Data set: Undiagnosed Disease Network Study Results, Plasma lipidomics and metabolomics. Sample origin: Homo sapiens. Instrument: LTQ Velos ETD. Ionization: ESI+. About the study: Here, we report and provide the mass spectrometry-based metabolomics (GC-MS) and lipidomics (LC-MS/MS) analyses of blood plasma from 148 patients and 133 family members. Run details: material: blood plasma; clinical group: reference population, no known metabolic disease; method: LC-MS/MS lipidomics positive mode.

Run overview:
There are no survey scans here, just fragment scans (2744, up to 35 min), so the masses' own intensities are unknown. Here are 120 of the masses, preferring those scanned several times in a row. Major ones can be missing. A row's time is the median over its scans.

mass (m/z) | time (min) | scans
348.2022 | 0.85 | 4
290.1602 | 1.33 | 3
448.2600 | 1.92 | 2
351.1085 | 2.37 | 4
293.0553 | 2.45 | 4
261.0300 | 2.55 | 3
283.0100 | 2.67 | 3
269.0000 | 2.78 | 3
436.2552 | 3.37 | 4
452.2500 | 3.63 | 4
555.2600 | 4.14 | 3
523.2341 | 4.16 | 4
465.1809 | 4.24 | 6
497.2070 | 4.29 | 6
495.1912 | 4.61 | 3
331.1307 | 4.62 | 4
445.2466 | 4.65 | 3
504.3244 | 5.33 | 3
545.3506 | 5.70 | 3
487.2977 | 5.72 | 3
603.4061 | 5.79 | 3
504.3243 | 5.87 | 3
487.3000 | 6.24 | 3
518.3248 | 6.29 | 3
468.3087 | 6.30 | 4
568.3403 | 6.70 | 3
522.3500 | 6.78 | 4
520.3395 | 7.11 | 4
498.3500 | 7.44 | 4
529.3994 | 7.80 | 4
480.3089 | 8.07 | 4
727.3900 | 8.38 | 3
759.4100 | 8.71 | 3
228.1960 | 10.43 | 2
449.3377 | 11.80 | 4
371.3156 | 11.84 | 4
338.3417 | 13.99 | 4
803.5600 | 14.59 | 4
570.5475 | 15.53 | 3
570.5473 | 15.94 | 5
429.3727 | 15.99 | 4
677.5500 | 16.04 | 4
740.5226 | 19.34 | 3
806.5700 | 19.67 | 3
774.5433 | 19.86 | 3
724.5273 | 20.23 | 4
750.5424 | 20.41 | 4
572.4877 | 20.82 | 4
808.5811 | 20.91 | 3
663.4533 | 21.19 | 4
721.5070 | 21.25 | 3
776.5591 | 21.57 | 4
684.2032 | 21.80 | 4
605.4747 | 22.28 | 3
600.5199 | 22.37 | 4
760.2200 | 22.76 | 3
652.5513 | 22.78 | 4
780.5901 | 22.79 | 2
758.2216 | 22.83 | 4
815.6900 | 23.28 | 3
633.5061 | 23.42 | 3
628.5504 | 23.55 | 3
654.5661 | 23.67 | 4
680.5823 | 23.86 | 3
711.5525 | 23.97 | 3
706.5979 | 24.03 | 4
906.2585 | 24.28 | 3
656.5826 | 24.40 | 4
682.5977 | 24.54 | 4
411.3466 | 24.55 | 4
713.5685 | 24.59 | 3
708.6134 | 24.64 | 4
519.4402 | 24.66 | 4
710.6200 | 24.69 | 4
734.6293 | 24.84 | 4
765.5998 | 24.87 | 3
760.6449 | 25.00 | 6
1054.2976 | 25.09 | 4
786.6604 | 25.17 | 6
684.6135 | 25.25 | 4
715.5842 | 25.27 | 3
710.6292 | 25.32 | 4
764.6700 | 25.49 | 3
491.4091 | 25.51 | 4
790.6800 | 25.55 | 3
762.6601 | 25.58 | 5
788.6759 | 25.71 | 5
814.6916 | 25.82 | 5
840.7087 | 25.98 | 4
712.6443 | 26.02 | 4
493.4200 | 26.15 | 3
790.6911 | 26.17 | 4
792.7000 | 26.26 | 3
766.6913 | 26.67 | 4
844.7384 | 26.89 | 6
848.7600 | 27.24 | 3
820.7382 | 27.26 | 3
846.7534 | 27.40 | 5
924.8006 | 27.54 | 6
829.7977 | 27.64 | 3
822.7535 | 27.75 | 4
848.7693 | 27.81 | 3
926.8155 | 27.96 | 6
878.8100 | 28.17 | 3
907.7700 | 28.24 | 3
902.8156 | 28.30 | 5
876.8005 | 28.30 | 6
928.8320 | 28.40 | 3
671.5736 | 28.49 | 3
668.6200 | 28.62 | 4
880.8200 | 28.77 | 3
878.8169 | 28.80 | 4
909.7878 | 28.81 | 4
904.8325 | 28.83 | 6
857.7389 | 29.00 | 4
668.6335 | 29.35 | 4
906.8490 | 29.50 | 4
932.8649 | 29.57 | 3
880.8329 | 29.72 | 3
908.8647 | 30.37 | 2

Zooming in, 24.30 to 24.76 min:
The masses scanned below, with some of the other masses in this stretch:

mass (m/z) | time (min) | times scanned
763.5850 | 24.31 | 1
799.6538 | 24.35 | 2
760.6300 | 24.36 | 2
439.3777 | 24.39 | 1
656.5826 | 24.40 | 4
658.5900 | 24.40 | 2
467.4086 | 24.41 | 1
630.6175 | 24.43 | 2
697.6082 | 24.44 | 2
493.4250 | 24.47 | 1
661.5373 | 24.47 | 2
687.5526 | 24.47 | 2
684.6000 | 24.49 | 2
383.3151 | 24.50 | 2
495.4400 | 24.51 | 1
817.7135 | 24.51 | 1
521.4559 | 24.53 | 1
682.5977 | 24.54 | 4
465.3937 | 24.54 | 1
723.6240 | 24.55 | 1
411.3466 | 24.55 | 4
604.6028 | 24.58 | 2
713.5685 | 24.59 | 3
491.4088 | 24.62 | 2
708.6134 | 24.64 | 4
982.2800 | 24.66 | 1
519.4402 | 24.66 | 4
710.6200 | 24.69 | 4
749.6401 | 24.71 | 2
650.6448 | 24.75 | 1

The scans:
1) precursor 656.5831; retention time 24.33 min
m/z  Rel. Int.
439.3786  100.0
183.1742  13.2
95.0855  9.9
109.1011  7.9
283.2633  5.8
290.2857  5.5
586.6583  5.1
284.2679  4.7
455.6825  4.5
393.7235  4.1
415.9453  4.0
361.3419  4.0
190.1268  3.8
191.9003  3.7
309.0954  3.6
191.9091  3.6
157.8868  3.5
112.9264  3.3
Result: Lipid: TG 36:0 (C39H74O6, [M+NH4]+).
Peak formulas, by exact mass: 439.3786 = C27H51O4+; 290.2857 = C20H36N+; 283.2633 = C18H35O2+; 183.1742 = C12H23O+; 109.1011 = C8H13+; 95.0855 = C7H11+

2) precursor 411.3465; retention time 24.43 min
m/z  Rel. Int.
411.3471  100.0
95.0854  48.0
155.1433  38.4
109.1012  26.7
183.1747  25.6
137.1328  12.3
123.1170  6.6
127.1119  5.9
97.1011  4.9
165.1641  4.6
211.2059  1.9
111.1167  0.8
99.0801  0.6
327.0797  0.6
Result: Composition C25H47O4+; not identified further. Likely class: Glycerolipids.
Peak formulas, by exact mass: 411.3471 = C25H47O4+ precursor; 183.1747 = C12H23O+; 165.1641 = C12H21+; 155.1433 = C10H19O+; 137.1328 = C10H17+; 127.1119 = C8H15O+; 123.1170 = C9H15+; 109.1012 = C8H13+; 97.1011 = C7H13+; 95.0854 = C7H11+

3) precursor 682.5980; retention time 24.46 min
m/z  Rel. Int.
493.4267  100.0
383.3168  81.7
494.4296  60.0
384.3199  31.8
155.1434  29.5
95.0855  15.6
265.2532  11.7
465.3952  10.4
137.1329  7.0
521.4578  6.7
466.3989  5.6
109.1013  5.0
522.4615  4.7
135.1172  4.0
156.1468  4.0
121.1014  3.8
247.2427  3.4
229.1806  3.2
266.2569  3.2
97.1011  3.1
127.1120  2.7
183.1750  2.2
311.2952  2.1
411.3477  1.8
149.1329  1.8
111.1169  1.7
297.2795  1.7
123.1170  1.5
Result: Lipid: TG 38:1 (C41H76O6, [M+NH4]+). Only the total of carbons and double bonds is known.
Peak formulas, by exact mass: 521.4578 = C33H61O4+; 493.4267 = C31H57O4+; 465.3952 = C29H53O4+; 383.3168 = C23H43O4+; 265.2532 = C18H33O+; 155.1434 = C10H19O+; 137.1329 = C10H17+; 109.1013 = C8H13+; 95.0855 = C7H11+

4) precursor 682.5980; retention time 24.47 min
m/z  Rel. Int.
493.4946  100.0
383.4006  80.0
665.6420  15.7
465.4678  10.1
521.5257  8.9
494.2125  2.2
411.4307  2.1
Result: Composition C41H80NO6+; not identified further. A better scan would help confirm this.

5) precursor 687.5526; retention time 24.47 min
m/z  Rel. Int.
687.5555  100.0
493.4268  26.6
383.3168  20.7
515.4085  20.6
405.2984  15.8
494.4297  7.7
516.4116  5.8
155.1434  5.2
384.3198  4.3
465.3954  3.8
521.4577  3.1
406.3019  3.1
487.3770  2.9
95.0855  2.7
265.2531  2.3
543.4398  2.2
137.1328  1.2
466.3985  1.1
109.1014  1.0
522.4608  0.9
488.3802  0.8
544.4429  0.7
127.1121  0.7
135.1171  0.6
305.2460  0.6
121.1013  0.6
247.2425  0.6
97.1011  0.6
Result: Comes out with scan 3, and the two masses fit one molecule, C41H76O6, as [M+NH4]+ there and [M+Na]+ here. That would make the ion C41H76NaO6+.
Peak formulas, by exact mass: 687.5555 = C41H76NaO6+ precursor; 543.4398 = C33H60NaO4+; 521.4577 = C33H61O4+; 515.4085 = C31H56NaO4+; 493.4268 = C31H57O4+; 487.3770 = C29H52NaO4+; 465.3954 = C29H53O4+; 383.3168 = C23H43O4+; 265.2531 = C18H33O+; 155.1434 = C10H19O+; 137.1328 = C10H17+; 95.0855 = C7H11+

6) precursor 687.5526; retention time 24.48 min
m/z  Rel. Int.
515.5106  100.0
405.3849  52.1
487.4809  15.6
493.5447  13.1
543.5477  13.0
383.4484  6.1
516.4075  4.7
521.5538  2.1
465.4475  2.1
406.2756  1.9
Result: Appears at about the same time as scan 3, and together they fit one molecule, C41H76O6, as [M+NH4]+ there and [M+Na]+ here. So this ion is probably C41H76NaO6+.

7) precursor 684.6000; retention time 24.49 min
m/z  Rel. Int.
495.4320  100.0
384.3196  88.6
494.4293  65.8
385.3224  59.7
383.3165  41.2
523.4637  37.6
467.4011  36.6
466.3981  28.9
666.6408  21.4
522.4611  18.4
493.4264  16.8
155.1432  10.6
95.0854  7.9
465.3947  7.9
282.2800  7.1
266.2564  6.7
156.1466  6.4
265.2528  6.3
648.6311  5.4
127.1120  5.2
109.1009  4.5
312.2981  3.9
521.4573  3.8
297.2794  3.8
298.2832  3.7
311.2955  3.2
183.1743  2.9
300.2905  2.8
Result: Small ions: 155.1432 C10H19O+, 127.1120 C8H15O+, 95.0854 C7H11+.

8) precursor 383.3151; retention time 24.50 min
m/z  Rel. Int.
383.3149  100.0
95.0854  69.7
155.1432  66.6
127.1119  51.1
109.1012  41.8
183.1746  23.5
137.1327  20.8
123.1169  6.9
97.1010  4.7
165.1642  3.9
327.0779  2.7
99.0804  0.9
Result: Composition C23H43O4+; not identified further. Likely class: Glycerolipids.
Peak formulas, by exact mass: 383.3149 = C23H43O4+ precursor; 183.1746 = C12H23O+; 165.1642 = C12H21+; 155.1432 = C10H19O+; 137.1327 = C10H17+; 127.1119 = C8H15O+; 123.1169 = C9H15+; 109.1012 = C8H13+; 97.1010 = C7H13+; 95.0854 = C7H11+

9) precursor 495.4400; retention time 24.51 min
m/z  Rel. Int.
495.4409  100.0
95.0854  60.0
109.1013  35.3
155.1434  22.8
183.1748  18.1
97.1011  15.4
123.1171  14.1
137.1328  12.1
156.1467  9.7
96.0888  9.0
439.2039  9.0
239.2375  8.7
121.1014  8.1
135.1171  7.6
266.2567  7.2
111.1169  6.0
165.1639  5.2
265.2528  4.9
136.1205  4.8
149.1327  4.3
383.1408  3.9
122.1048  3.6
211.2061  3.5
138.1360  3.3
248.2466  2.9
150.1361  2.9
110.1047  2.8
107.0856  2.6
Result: Tentative composition C31H59O4+.
Peak formulas, by exact mass: 495.4409 = C31H59O4+ precursor; 265.2528 = C18H33O+; 239.2375 = C16H31O+; 211.2061 = C14H27O+; 183.1748 = C12H23O+; 165.1639 = C12H21+; 155.1434 = C10H19O+; 149.1327 = C11H17+; 137.1328 = C10H17+; 135.1171 = C10H15+; 123.1171 = C9H15+; 121.1014 = C9H13+; 111.1169 = C8H15+; 109.1013 = C8H13+; 107.0856 = C8H11+; 97.1011 = C7H13+; 95.0854 = C7H11+

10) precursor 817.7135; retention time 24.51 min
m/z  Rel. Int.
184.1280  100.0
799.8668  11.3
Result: Tentative composition C47H98N2O6P+. A better scan would help confirm this. Some main peaks are unassigned, so the spectrum may be mixed.

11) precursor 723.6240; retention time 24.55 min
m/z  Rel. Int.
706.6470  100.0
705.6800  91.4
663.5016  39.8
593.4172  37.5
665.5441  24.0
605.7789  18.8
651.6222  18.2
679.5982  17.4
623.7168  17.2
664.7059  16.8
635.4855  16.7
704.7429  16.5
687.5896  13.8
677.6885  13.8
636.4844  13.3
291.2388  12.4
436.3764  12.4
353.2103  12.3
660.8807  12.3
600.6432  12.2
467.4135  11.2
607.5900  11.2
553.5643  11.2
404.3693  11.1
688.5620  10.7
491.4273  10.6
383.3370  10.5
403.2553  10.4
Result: Tentative composition C43H83N2O6+. Another ion of the same compound would help confirm this.

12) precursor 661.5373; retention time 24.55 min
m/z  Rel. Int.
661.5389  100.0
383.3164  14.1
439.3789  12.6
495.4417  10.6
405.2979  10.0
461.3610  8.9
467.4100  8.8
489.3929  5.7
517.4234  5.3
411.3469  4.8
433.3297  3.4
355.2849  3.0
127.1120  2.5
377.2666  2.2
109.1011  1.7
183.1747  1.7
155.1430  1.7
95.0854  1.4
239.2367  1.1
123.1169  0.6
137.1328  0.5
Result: This mass peaks at the same time as that of scan 1, and together they fit one molecule, C39H74O6, as [M+NH4]+ there and [M+Na]+ here. The ion is then C39H74NaO6+.
Peak formulas, by exact mass: 661.5389 = C39H74NaO6+ precursor; 517.4234 = C31H58NaO4+; 495.4417 = C31H59O4+; 489.3929 = C29H54NaO4+; 467.4100 = C29H55O4+; 461.3610 = C27H50NaO4+; 439.3789 = C27H51O4+; 433.3297 = C25H46NaO4+; 405.2979 = C23H42NaO4+; 383.3164 = C23H43O4+; 377.2666 = C21H38NaO4+; 355.2849 = C21H39O4+; 239.2367 = C16H31O+; 183.1747 = C12H23O+; 155.1430 = C10H19O+; 127.1120 = C8H15O+; 123.1169 = C9H15+; 109.1011 = C8H13+; 95.0854 = C7H11+

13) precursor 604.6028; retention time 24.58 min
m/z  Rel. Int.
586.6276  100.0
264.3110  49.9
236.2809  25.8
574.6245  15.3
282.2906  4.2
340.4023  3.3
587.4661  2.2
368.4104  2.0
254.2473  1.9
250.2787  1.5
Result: Tentative composition C40H78NO2+. A better scan would help confirm this. Some main peaks are unassigned, so the spectrum may be mixed.

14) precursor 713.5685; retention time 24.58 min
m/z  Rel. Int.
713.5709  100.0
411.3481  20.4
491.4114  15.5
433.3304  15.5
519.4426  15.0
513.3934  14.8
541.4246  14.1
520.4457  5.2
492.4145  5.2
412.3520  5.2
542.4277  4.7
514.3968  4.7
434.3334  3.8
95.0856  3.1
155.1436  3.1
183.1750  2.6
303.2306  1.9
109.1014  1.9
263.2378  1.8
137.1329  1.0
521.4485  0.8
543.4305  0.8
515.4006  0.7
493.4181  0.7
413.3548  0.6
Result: Tentative composition C43H78NaO6+.
Peak formulas, by exact mass: 713.5709 = C43H78NaO6+ precursor; 541.4246 = C33H58NaO4+; 519.4426 = C33H59O4+; 513.3934 = C31H54NaO4+; 491.4114 = C31H55O4+; 411.3481 = C25H47O4+; 263.2378 = C18H31O+; 183.1750 = C12H23O+; 155.1436 = C10H19O+; 137.1329 = C10H17+; 109.1014 = C8H13+; 95.0856 = C7H11+

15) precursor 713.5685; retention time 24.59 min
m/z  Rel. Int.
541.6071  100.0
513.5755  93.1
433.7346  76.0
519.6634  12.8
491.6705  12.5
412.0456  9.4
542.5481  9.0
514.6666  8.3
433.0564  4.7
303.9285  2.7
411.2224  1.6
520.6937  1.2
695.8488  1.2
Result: Composition C43H78NaO6+; not identified further. A better scan would help confirm this. Some main peaks are unassigned, so the spectrum may be mixed.

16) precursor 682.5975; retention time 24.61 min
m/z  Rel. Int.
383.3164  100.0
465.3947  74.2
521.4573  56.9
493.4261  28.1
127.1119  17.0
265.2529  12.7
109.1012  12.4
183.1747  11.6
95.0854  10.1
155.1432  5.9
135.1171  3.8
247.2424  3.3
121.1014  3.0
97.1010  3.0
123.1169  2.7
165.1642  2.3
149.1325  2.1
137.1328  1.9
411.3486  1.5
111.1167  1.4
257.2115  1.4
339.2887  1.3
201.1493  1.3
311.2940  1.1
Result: Level 3: TG 38:1 | C41H76O6 | [M+NH4]+.
Peak formulas, by exact mass: 521.4573 = C33H61O4+; 493.4261 = C31H57O4+; 465.3947 = C29H53O4+; 383.3164 = C23H43O4+; 265.2529 = C18H33O+; 183.1747 = C12H23O+; 155.1432 = C10H19O+; 127.1119 = C8H15O+; 109.1012 = C8H13+; 95.0854 = C7H11+

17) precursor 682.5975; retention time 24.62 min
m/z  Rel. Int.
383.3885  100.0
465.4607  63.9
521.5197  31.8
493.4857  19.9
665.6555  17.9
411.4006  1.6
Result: Composition C41H80NO6+; not identified further. Likely class: Glycerolipids. A better scan would help confirm this.
Peak formulas, by exact mass: 383.3885 = C25H51O2+

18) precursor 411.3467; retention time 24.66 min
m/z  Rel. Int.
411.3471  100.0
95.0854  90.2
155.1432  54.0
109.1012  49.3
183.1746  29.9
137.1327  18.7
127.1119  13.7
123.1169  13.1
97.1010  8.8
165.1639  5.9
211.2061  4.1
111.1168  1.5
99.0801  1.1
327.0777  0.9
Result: Composition C25H47O4+; not identified further. Likely class: Glycerolipids.
Peak formulas, by exact mass: 411.3471 = C25H47O4+ precursor; 211.2061 = C14H27O+; 183.1746 = C12H23O+; 165.1639 = C12H21+; 155.1432 = C10H19O+; 137.1327 = C10H17+; 127.1119 = C8H15O+; 123.1169 = C9H15+; 109.1012 = C8H13+; 97.1010 = C7H13+; 95.0854 = C7H11+

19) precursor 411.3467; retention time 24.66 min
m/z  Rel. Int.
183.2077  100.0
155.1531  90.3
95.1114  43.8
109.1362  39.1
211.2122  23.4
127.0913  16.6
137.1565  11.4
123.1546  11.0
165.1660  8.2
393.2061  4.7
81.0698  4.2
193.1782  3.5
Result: Composition C25H47O4+; not identified further. A better scan would help confirm this.

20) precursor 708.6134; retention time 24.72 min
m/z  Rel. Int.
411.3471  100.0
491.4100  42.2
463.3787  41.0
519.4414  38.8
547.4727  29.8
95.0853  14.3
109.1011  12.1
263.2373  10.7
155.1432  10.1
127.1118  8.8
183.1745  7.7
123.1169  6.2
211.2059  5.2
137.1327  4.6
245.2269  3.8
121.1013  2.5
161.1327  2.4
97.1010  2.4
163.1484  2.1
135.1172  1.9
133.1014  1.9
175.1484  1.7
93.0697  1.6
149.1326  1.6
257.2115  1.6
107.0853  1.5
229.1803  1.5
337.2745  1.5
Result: triacylglycerol; TG 40:2; C43H78O6; [M+NH4]+.
Peak formulas, by exact mass: 547.4727 = C35H63O4+; 519.4414 = C33H59O4+; 491.4100 = C31H55O4+; 463.3787 = C29H51O4+; 411.3471 = C25H47O4+; 263.2373 = C18H31O+; 211.2059 = C14H27O+; 183.1745 = C12H23O+; 155.1432 = C10H19O+; 137.1327 = C10H17+; 127.1118 = C8H15O+; 123.1169 = C9H15+; 109.1011 = C8H13+; 95.0853 = C7H11+

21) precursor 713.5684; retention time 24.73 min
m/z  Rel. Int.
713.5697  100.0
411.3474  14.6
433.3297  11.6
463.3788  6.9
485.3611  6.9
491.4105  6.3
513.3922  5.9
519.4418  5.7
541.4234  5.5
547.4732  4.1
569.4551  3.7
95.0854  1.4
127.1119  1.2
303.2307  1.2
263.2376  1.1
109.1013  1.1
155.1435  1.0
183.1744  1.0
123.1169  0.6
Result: Comes out with scan 20, and the two masses fit one molecule, C43H78O6, as [M+NH4]+ there and [M+Na]+ here. That would make the ion C43H78NaO6+.
Peak formulas, by exact mass: 713.5697 = C43H78NaO6+ precursor; 569.4551 = C35H62NaO4+; 547.4732 = C35H63O4+; 541.4234 = C33H58NaO4+; 519.4418 = C33H59O4+; 513.3922 = C31H54NaO4+; 491.4105 = C31H55O4+; 485.3611 = C29H50NaO4+; 463.3788 = C29H51O4+; 411.3474 = C25H47O4+; 263.2376 = C18H31O+; 183.1744 = C12H23O+; 155.1435 = C10H19O+; 127.1119 = C8H15O+; 109.1013 = C8H13+; 95.0854 = C7H11+

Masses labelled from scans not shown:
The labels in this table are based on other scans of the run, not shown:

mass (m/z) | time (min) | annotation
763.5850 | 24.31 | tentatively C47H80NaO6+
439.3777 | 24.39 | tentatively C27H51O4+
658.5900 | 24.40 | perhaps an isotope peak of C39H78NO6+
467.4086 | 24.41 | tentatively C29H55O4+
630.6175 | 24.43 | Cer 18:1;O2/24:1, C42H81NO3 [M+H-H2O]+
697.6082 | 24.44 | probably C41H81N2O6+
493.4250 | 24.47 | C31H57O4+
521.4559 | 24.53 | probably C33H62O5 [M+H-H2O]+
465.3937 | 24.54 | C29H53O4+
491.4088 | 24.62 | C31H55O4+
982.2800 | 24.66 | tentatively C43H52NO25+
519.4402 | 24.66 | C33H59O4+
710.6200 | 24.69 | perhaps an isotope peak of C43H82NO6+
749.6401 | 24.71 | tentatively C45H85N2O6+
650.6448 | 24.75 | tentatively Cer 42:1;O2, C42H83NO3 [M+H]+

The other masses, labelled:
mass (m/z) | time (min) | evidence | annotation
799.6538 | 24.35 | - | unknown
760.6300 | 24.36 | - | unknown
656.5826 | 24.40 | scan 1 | TG 36:0, C39H74O6 [M+NH4]+
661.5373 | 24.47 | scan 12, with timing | probably [M+Na]+ of the molecule that gives 656.5826 (TG 36:0)
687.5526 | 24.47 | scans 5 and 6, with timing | probably [M+Na]+ of the molecule that gives 682.5977 (TG 38:1)
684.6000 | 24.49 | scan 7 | unknown
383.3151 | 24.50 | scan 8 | C23H43O4+
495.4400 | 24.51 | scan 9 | tentatively C31H59O4+
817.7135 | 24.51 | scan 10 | tentatively C47H98N2O6P+ (the spectrum may be mixed)
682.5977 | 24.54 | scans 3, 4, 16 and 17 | TG 38:1, C41H76O6 [M+NH4]+
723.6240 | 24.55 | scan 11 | tentatively C43H83N2O6+
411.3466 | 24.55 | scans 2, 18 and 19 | C25H47O4+
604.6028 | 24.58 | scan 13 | tentatively C40H78NO2+ (the spectrum may be mixed)
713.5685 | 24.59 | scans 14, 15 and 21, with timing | probably [M+Na]+ of the molecule that gives 708.6134 (TG 40:2)
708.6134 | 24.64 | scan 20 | TG 40:2, C43H78O6 [M+NH4]+

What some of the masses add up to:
- At 24.40 min, 2 masses probably come from one molecule, TG 36:0 (C39H74O6): 656.5826 [M+NH4]+ and 661.5373 [M+Na]+.
- At 24.54 min, 2 masses probably come from one molecule, TG 38:1 (C41H76O6): 682.5977 [M+NH4]+ and 687.5526 [M+Na]+.
- At 24.64 min, 2 masses probably come from one molecule, TG 40:2 (C43H78O6): 708.6134 [M+NH4]+ and 713.5685 [M+Na]+.